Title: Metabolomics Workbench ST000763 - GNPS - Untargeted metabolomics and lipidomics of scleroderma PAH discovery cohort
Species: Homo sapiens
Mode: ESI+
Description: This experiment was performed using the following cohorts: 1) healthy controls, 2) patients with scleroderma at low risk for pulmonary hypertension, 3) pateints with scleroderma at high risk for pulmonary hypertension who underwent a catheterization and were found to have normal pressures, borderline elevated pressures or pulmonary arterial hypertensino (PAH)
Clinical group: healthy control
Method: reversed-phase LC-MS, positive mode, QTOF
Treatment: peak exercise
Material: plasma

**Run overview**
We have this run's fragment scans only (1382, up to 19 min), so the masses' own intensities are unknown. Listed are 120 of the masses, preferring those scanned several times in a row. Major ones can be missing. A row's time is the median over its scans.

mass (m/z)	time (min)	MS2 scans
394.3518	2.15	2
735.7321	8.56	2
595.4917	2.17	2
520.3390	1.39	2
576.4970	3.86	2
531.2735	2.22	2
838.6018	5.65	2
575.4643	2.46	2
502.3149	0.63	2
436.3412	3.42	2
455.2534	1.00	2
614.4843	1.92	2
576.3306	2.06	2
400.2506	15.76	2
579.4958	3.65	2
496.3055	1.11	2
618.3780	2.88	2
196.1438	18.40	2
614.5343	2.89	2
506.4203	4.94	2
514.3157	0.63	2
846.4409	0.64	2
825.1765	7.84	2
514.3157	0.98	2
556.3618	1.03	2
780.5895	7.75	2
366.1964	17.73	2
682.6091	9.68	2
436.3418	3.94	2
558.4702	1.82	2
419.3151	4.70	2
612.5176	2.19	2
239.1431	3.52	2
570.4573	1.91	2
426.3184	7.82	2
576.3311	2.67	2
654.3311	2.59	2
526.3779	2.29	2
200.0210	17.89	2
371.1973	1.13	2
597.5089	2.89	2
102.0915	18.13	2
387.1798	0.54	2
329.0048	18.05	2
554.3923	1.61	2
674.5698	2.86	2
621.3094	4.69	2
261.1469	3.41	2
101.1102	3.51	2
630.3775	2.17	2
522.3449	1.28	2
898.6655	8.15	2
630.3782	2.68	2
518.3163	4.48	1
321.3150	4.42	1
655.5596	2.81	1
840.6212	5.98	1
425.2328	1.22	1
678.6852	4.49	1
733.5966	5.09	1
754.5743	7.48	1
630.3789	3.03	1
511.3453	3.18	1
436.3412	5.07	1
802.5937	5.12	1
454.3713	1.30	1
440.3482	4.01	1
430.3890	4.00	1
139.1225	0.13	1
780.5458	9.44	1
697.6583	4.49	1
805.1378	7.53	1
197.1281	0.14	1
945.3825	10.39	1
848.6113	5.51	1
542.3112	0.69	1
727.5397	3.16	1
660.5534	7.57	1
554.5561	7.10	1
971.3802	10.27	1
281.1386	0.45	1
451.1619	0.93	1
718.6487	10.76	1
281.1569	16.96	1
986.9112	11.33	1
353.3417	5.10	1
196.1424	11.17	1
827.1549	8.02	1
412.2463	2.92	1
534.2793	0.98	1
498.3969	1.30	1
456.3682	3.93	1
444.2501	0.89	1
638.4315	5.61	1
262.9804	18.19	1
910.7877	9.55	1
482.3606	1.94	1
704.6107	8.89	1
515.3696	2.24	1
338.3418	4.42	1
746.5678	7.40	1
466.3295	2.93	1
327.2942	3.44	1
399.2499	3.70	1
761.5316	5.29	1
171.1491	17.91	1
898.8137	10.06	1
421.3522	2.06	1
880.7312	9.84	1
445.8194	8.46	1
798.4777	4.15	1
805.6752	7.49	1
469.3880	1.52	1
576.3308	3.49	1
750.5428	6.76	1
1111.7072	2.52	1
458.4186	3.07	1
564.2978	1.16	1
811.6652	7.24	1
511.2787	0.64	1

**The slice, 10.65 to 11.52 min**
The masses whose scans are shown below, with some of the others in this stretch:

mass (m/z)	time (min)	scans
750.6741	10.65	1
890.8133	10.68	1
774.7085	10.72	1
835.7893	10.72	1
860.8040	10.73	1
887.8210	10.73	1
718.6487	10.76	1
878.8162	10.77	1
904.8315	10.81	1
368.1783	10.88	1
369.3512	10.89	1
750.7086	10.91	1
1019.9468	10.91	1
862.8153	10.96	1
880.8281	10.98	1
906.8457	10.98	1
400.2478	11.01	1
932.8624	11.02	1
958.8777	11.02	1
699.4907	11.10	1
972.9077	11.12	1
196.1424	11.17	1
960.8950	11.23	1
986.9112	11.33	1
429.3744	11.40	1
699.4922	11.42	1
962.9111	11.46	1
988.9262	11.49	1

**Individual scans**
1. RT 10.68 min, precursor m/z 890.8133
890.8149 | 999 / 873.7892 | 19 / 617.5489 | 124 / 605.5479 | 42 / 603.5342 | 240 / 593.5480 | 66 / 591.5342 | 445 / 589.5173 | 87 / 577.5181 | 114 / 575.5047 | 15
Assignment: Lipid: TG 53:2 (C56H104O6, [M+NH4]+).

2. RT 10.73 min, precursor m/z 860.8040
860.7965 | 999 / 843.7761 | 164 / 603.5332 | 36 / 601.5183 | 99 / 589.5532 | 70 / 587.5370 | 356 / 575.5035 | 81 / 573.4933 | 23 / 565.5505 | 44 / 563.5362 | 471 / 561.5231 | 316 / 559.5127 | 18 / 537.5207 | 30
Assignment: Tentative: TG O-52:3 (C55H102O5, [M+NH4]+).

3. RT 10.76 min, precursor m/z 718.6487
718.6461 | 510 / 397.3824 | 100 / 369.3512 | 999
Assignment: Fragments are those of a cholesteryl ester. Mass fits CE 22:4, C49H80O2, as [M+NH4]+.

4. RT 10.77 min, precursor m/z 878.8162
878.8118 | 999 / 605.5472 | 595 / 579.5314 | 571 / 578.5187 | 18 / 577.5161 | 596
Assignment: [M+NH4]+ of TG 52:1, C55H104O6 (rule-based lipid annotation).

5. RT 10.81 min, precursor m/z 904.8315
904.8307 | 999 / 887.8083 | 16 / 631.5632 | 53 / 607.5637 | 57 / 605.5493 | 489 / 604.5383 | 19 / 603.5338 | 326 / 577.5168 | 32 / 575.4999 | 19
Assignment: triacylglycerol; TG 54:2; C57H106O6; [M+NH4]+.

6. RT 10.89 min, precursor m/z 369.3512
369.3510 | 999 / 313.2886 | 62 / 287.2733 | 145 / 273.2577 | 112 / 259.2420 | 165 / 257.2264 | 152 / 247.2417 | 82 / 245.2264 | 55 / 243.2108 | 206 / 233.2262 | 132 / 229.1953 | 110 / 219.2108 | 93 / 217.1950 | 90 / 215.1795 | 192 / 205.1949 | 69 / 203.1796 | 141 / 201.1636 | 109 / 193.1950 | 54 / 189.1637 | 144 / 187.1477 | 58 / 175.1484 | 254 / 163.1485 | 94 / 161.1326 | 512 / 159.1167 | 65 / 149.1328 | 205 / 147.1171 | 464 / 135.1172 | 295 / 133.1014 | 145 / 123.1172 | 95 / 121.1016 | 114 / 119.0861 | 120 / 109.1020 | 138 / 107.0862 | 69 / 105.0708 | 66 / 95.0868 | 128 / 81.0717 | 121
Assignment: Ion formula C27H45+; adduct and structure open. Likely class: Steroids and steroid derivatives.

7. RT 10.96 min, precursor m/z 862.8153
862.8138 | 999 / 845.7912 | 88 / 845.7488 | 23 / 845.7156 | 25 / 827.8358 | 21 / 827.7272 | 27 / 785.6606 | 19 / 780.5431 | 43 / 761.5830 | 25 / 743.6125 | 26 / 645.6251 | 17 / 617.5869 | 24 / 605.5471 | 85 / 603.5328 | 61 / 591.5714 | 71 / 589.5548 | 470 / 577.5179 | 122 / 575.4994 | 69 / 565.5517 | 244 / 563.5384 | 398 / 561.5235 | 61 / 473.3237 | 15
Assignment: [M+NH4]+ of C55H104O5. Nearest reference: TG O-52:2; the fit is partial. Compound class: ether triacylglycerol.

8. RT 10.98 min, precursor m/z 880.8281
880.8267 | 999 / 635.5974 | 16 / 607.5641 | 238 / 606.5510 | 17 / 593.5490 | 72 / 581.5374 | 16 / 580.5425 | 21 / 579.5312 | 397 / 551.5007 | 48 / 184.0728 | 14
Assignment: Lipid: TG 52:0 (C55H106O6, [M+NH4]+).

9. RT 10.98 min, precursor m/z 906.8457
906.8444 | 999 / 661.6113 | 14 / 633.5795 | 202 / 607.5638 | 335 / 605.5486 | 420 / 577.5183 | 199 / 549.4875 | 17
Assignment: Lipid: TG 54:1 (C57H108O6, [M+NH4]+).

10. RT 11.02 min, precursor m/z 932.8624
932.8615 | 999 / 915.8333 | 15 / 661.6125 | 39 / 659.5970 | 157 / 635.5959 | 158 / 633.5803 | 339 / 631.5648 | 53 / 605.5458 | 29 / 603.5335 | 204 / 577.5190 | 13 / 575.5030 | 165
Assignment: triacylglycerol; TG 56:2; C59H110O6; [M+NH4]+.

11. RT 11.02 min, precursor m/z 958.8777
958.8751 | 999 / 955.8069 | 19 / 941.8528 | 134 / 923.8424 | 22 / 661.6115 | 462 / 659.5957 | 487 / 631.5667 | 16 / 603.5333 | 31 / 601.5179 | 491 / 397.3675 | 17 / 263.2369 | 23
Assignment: Lipid: TG 58:3 (C61H112O6, [M+NH4]+).

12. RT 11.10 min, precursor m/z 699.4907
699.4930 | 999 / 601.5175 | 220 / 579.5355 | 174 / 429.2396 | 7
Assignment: Ion C37H73NaO8P+, likely [M+Na]+ of C37H73O8P; structure open. Likely class: Glycerophospholipids.

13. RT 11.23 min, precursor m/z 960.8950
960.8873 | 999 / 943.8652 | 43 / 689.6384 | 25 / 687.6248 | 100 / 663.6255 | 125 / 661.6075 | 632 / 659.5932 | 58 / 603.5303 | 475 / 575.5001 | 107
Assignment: Level 3: TG 58:2 | C61H114O6 | [M+NH4]+.

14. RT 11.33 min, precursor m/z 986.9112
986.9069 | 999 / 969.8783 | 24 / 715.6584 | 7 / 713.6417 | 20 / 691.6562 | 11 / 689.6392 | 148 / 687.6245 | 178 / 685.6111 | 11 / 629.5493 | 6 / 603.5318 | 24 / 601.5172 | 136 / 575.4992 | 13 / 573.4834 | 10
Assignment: Lipid: TG 60:3 (C63H116O6, [M+NH4]+).

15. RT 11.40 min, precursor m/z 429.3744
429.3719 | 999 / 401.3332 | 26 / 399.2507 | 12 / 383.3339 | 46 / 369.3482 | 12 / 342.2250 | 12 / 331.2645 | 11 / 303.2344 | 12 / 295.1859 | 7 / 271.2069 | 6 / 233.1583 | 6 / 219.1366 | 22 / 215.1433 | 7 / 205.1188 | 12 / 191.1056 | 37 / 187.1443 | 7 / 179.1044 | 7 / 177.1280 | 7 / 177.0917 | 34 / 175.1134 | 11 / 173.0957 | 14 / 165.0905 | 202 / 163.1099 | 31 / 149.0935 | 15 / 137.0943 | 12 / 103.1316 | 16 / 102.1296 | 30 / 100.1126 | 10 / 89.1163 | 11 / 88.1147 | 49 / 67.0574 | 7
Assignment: Ion formula C29H49O2+; adduct and structure open. A better scan would help confirm this.

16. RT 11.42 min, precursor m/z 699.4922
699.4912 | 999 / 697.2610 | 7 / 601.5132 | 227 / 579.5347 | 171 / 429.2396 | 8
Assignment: Ion C37H73NaO8P+, likely [M+Na]+ of C37H73O8P; structure open. Likely class: Glycerophospholipids.

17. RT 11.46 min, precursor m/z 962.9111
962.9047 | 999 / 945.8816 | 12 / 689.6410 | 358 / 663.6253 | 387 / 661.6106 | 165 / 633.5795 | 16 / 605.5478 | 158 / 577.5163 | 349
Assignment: Lipid: TG 58:1 (C61H116O6, [M+NH4]+).

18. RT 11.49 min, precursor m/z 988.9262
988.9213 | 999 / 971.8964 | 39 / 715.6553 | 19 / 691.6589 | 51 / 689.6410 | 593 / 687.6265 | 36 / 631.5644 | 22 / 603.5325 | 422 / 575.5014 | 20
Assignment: [M+NH4]+ of TG 60:2, C63H118O6 (rule-based lipid annotation). Sum composition; the individual chains are not resolved.

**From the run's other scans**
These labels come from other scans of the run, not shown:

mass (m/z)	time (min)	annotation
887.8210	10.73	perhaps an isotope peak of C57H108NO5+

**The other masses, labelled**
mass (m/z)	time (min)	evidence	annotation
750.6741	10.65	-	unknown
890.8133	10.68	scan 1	TG 53:2, C56H104O6 [M+NH4]+
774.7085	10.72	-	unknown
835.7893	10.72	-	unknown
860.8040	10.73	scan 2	tentatively TG O-52:3 or an isomer, C55H102O5 [M+NH4]+
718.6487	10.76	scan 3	CE 22:4, C49H80O2 [M+NH4]+
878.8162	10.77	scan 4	TG 52:1, C55H104O6 [M+NH4]+
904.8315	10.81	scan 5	TG 54:2, C57H106O6 [M+NH4]+
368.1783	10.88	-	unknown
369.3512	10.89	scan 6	C27H45+
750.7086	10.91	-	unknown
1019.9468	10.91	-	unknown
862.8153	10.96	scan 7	tentatively TG O-52:2 or an isomer, C55H104O5 [M+NH4]+
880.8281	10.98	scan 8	TG 52:0, C55H106O6 [M+NH4]+
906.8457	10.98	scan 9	TG 54:1, C57H108O6 [M+NH4]+
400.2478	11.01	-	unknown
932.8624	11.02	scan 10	TG 56:2, C59H110O6 [M+NH4]+
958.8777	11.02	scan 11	TG 58:3, C61H112O6 [M+NH4]+
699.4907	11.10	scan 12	probably C37H73O8P [M+Na]+
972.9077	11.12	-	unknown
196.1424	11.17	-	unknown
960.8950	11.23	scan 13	TG 58:2, C61H114O6 [M+NH4]+
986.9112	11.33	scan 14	TG 60:3, C63H116O6 [M+NH4]+
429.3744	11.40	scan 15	probably C29H49O2+
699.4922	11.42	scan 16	probably C37H73O8P [M+Na]+
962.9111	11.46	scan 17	TG 58:1, C61H116O6 [M+NH4]+
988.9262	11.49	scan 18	TG 60:2, C63H118O6 [M+NH4]+